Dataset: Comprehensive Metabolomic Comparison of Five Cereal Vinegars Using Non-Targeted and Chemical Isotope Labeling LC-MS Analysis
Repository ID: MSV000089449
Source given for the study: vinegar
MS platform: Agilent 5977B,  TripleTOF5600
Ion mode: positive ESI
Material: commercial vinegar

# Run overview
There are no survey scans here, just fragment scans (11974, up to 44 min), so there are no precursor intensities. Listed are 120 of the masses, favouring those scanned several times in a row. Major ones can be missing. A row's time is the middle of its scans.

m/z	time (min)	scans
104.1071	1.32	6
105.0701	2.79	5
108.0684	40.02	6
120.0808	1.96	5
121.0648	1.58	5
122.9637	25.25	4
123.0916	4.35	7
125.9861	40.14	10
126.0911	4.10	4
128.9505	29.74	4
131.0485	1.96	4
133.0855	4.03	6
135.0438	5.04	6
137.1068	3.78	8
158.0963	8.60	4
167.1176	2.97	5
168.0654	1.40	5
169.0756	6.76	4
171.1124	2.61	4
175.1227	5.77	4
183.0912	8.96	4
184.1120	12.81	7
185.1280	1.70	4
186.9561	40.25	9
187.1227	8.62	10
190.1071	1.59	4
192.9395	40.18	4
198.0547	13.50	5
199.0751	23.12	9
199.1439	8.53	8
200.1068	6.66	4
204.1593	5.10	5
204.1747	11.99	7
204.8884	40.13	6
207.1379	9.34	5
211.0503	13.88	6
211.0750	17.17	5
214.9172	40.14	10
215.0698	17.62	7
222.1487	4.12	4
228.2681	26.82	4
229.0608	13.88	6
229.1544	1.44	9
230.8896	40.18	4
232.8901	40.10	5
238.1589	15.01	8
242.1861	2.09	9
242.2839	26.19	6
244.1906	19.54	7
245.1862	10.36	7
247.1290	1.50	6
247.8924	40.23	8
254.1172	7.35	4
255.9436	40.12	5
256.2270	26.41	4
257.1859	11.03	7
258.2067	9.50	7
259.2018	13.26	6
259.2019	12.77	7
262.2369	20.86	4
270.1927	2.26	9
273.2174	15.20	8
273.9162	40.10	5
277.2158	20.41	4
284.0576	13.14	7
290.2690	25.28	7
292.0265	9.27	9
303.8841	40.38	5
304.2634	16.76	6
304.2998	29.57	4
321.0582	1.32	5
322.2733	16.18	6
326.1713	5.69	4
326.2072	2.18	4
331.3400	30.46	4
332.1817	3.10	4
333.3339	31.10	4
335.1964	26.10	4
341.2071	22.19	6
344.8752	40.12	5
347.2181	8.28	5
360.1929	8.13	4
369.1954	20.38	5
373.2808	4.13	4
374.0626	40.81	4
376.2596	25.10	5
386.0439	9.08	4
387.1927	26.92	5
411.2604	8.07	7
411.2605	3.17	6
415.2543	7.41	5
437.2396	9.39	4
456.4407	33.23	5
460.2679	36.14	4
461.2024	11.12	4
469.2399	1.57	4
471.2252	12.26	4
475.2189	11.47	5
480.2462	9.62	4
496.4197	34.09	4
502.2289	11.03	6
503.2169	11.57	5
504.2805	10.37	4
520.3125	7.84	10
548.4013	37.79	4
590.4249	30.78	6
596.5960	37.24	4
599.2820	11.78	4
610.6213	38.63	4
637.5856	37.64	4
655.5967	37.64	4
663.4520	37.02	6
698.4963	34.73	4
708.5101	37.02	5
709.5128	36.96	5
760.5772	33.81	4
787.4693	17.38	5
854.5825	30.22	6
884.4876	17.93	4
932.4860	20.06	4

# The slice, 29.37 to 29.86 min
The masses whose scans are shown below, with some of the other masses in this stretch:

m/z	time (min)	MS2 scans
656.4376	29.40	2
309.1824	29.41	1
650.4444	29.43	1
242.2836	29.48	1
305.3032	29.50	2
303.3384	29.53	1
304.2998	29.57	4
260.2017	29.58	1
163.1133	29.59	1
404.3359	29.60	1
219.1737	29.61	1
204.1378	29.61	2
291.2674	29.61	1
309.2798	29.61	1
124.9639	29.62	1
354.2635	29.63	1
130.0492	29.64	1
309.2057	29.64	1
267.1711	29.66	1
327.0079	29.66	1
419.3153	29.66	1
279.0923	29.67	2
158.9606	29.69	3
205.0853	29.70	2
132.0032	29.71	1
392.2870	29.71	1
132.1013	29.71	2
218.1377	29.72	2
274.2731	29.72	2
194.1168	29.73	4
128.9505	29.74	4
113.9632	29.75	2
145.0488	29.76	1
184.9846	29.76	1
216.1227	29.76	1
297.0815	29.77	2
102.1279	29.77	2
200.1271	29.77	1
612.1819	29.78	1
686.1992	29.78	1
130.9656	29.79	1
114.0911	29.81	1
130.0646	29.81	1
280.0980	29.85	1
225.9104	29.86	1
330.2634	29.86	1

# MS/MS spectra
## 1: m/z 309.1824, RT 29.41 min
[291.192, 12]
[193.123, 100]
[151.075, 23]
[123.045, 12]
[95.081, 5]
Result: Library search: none. Tentative formulas, best first: C14H30O5P+, score 0.41; C21H25O2+, score 0.27. Fragments with one fitting formula: 123.045 C7H7O2+.

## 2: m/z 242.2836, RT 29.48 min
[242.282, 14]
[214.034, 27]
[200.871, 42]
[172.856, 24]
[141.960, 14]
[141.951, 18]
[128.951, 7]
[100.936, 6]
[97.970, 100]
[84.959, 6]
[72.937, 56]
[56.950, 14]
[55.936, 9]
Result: Tentative composition C16H36N+. Some main peaks are unassigned, so the spectrum may be mixed.

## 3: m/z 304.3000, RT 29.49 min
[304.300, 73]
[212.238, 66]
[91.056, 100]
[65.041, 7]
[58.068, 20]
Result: The ion is C21H38N+. This scan alone may not settle the call.

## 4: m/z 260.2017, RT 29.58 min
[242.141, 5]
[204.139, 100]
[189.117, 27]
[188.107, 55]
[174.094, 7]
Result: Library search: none. Tentative formulas, best first: C17H26NO+, score 0.56. Under C17H26NO+: fragments: 204.139 C13H18NO+, 188.107 C12H14NO+. Precursor loses C4H8 to 204.139.

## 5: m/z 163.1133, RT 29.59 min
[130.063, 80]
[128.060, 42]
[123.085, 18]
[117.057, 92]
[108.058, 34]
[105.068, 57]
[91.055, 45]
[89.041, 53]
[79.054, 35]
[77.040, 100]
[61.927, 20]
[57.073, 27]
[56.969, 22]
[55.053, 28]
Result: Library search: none. Formula: undetermined. Fragments with one fitting formula: 91.055 C7H7+, 79.054 C6H7+, 77.040 C6H5+. Possible markers: 91.055 (benzyl or tropylium).

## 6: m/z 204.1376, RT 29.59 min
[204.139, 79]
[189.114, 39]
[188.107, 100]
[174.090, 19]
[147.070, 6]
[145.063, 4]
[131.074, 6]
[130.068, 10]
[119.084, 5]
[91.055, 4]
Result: Ion C13H18NO+, likely [M+H]+ of C13H17NO; structure open. (p = 0.85).
Peak assignments: 91.055 C7H7+; 188.107 C12H14NO+; 189.114 C12H15NO+•; 204.139 C13H18NO+ precursor

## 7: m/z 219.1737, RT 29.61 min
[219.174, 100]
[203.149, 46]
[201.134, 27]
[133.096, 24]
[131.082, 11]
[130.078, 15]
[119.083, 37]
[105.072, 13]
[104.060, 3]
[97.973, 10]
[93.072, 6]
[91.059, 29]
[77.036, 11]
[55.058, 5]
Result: Tentative composition C15H23O+. Some main peaks are unassigned, so the spectrum may be mixed.

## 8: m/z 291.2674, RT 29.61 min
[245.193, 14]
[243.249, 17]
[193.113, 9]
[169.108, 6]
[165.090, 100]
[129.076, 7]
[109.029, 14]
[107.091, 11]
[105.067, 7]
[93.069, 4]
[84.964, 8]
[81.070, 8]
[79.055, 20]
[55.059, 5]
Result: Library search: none. Formula: undetermined. Fragments with one fitting formula: 81.070 C6H9+, 79.055 C6H7+.

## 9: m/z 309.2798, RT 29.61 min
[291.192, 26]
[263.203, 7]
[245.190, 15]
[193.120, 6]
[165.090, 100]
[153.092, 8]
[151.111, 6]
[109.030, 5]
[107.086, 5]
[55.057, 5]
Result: Tentative composition C20H37O2+. This spectrum alone may not be enough to confirm it.

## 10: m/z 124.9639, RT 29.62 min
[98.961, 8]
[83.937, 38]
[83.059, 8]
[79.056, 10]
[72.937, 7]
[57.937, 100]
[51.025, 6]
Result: Likely inorganic or metal-containing ion. (p = 0.80)

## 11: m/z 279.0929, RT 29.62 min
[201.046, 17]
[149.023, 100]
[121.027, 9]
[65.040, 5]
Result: The ion is C18H16OP+. Some main peaks are unassigned, so the spectrum may be mixed.

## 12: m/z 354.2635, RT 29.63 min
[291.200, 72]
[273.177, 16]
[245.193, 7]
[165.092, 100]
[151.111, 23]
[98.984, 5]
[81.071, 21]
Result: Tentative composition C20H36NO4+. This spectrum alone may not be enough to confirm it.

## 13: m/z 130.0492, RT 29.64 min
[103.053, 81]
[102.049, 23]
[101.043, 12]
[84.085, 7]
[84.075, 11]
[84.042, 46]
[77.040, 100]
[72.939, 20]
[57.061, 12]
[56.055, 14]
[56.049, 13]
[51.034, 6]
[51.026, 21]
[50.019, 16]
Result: The ion is C5H8NO3+. Some main peaks are unassigned, so the spectrum may be mixed.

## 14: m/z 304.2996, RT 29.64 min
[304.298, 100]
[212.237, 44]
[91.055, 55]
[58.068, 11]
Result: Benzododecinium, CCCCCCCCCCCC[N+](C)(C)Cc1ccccc1 or a close isomer (C21H38N, [M]+). (p = 0.95). Likely class: Benzene and substituted derivatives.
Structure candidates for C21H38N [M]+, most likely first: Benzododecinium, CCCCCCCCCCCC[N+](C)(C)Cc1ccccc1 (0.48); none of these (0.52)
Peak assignments: 91.055 C7H7+; 212.237 C14H30N+; 304.298 C21H38N+ precursor

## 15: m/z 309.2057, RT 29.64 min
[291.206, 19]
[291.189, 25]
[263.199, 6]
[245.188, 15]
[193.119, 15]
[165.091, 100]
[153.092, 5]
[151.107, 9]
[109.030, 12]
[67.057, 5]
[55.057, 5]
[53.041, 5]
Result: Tentative composition C18H29O4+. This spectrum alone may not be enough to confirm it. (p = 0.76).
Peak assignments: 165.091 C10H13O2+

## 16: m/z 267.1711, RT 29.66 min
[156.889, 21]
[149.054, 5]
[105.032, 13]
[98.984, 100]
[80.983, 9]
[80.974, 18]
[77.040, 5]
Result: Ion C12H28O4P+, likely [M+H]+ of C12H27O4P; structure open. (p = 0.94). Likely class: Organic phosphoric acids and derivatives.
Peak assignments: 77.040 C6H5+; 80.974 H2O3P+; 98.984 H4O4P+

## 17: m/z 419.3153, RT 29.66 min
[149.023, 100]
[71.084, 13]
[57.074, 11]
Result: Ion C26H43O4+, likely [M+H]+ of C26H42O4; structure open. (p = 0.73).
Structure candidates for C26H42O4 [M+H]+, most likely first: Diisononyl phthalate, CC(C)CCCCCCOC(=O)c1ccccc1C(=O)OCCCCCCC(C)C (0.26); Octyl decyl phthalate, CCCCCCCCCCOC(=O)c1ccccc1C(=O)OCCCCCCCC (0.11); Dinonyl phthalate, CCCCCCCCCOC(=O)c1ccccc1C(=O)OCCCCCCCCC (0.07); 1-O-heptyl 2-O-undecyl benzene-1,2-dicarboxylate, CCCCCCCCCCCOC(=O)c1ccccc1C(=O)OCCCCCCC (0.04); 2-O-(7-methyloctyl) 1-O-nonyl benzene-1,2-dicarboxylate, CCCCCCCCCOC(=O)c1ccccc1C(=O)OCCCCCCC(C)C (0.04); none of these (0.48)
Peak assignments: 149.023 C8H5O3+

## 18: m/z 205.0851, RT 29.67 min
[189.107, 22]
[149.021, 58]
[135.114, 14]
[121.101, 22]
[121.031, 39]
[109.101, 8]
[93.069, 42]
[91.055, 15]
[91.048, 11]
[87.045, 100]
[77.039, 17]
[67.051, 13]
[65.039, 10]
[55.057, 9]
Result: The ion is C12H13O3+. (p = 0.96).
Peak assignments: 65.039 C5H5+; 77.039 C6H5+; 87.045 C4H7O2+; 91.055 C7H7+; 93.069 C7H9+; 121.101 C9H13+

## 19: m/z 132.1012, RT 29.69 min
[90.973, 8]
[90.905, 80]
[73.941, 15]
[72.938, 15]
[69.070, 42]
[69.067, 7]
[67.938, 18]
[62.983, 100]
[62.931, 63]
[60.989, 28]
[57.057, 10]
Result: Ion C6H14NO2+, likely [M+H]+ of C6H13NO2; structure open. Some main peaks are unassigned, so the spectrum may be mixed.

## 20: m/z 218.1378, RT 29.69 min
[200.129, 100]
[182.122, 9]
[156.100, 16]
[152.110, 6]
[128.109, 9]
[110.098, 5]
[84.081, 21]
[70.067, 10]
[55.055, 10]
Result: Tentative composition C10H20NO4+. This spectrum alone may not be enough to confirm it. (p = 0.71).
Peak assignments: 55.055 C4H7+; 84.081 C5H10N+; 200.129 C10H18NO3+

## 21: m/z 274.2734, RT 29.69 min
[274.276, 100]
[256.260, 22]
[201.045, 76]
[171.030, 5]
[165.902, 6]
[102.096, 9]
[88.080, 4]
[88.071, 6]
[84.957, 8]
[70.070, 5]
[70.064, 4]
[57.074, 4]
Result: The ion is C16H36NO2+.

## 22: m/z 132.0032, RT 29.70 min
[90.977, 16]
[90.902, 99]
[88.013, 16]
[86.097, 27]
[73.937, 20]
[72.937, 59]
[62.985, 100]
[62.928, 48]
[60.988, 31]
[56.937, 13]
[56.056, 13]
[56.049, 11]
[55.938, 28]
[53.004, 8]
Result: Likely inorganic or metal-containing ion. (p = 0.80)

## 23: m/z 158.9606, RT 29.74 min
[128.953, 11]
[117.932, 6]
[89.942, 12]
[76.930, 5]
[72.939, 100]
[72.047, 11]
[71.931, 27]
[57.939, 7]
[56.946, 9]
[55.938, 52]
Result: Likely inorganic or metal-containing ion. (p = 0.80)

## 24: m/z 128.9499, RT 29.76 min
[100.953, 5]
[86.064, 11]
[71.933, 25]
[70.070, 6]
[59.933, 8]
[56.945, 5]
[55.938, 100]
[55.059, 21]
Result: Likely inorganic or metal-containing ion. (p = 0.80)

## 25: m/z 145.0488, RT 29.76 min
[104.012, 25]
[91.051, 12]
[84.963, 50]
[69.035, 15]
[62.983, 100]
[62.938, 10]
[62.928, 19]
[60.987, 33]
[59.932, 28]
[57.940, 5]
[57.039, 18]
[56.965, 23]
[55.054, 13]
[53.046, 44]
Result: The ion is C6H9O4+. Some main peaks are unassigned, so the spectrum may be mixed.

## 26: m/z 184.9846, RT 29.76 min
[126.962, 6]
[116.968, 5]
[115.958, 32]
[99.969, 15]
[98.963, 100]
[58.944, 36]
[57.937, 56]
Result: Likely inorganic or metal-containing ion. (p = 0.80)

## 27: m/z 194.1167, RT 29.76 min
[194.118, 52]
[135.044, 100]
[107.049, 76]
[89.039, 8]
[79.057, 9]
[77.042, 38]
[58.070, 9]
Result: The ion is C11H16NO2+. (p = 1.00).
Peak assignments: 89.039 C7H5+; 107.049 C7H7O+; 135.044 C8H7O2+; 194.118 C11H16NO2+ precursor

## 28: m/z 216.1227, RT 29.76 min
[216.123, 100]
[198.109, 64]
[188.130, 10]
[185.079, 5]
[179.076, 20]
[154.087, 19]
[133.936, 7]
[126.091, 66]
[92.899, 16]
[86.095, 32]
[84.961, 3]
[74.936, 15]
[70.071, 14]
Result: Tentative composition C10H18NO4+.

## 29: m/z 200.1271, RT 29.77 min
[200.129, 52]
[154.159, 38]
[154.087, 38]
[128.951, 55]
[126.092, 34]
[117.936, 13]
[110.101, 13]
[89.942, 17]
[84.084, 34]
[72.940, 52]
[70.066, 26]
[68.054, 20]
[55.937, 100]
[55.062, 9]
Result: Tentative composition C10H18NO3+. This ion alone may not settle the call. Some main peaks are unassigned, so the spectrum may be mixed.

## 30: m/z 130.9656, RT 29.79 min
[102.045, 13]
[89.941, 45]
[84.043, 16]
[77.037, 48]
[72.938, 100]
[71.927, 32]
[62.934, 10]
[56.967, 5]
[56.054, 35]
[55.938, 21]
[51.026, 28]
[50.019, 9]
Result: Likely inorganic or metal-containing ion. (p = 0.80)

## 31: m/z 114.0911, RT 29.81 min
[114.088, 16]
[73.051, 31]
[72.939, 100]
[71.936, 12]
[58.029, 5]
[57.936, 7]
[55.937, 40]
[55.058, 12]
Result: The ion is C6H12NO+. This ion alone may not settle the call. Some main peaks are unassigned, so the spectrum may be mixed.

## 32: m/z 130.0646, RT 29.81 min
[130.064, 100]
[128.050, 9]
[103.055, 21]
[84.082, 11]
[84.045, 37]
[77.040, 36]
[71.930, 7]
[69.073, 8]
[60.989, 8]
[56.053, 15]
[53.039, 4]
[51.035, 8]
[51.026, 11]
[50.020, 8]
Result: The ion is C9H8N+.

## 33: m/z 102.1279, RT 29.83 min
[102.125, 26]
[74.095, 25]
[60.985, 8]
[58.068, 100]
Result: Tentative composition C6H16N+. This spectrum alone may not be enough to confirm it. Some main peaks are unassigned, so the spectrum may be mixed.

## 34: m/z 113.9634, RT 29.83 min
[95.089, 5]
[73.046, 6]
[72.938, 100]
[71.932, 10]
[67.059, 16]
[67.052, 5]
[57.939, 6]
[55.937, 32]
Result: Likely inorganic or metal-containing ion. (p = 0.80)

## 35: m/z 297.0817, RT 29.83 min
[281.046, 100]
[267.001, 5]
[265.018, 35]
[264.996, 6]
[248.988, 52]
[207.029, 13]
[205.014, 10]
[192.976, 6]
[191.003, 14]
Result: Likely siloxane background ion. (p = 0.95)

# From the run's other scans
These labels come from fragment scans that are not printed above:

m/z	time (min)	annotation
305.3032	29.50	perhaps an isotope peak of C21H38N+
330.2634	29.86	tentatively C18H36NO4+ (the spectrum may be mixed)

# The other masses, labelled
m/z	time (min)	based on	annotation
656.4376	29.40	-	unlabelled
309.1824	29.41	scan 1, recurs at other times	unlabelled (perhaps background, or a peak's tail)
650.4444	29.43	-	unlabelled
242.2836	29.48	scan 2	tentatively C16H36N+ (the spectrum may be mixed)
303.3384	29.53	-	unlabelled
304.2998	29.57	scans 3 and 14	Benzododecinium or an isomer, C21H38N [M]+, usually a lab contaminant
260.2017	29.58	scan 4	unlabelled
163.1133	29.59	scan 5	unlabelled
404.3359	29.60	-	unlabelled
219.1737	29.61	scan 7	tentatively C15H23O+ (the spectrum may be mixed)
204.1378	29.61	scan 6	probably C13H17NO [M+H]+
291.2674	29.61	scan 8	unlabelled
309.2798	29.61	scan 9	tentatively C20H37O2+
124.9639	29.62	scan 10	probably an inorganic or metal-containing ion
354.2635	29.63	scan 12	tentatively C20H36NO4+
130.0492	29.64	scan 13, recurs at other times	probably C5H8NO3+ (the spectrum may be mixed) (perhaps background, or a peak's tail)
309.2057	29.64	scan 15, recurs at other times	tentatively C18H29O4+ (perhaps background, or a peak's tail)
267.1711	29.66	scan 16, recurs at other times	probably C12H27O4P [M+H]+ (perhaps background, or a peak's tail)
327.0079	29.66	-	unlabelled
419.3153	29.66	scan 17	probably C26H42O4 [M+H]+
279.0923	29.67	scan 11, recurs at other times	probably C18H16OP+ (the spectrum may be mixed) (perhaps background, or a peak's tail)
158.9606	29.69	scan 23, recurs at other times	probably an inorganic or metal-containing ion (perhaps background, or a peak's tail)
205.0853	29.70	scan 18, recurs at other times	C12H13O3+ (perhaps background, or a peak's tail)
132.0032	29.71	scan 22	probably an inorganic or metal-containing ion
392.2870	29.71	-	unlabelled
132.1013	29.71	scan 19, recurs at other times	probably C6H13NO2 [M+H]+ (the spectrum may be mixed) (perhaps background, or a peak's tail)
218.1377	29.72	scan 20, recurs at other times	tentatively C10H20NO4+ (perhaps background, or a peak's tail)
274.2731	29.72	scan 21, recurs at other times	probably C16H36NO2+ (perhaps background, or a peak's tail)
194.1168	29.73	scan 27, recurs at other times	C11H16NO2+ (perhaps background, or a peak's tail)
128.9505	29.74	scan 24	probably an inorganic or metal-containing ion
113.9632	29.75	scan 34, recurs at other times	probably an inorganic or metal-containing ion (perhaps background, or a peak's tail)
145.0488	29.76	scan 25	probably C6H9O4+ (the spectrum may be mixed)
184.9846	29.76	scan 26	probably an inorganic or metal-containing ion
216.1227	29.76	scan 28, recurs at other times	tentatively C10H18NO4+ (perhaps background, or a peak's tail)
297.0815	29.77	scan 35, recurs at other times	probably a siloxane background ion (perhaps background, or a peak's tail)
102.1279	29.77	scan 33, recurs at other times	tentatively C6H16N+ (the spectrum may be mixed) (perhaps background, or a peak's tail)
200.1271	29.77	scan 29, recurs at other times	tentatively C10H18NO3+ (the spectrum may be mixed) (perhaps background, or a peak's tail)
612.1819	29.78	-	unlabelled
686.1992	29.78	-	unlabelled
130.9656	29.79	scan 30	probably an inorganic or metal-containing ion
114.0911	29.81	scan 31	probably C6H12NO+ (the spectrum may be mixed)
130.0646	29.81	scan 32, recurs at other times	probably C9H8N+ (perhaps background, or a peak's tail)
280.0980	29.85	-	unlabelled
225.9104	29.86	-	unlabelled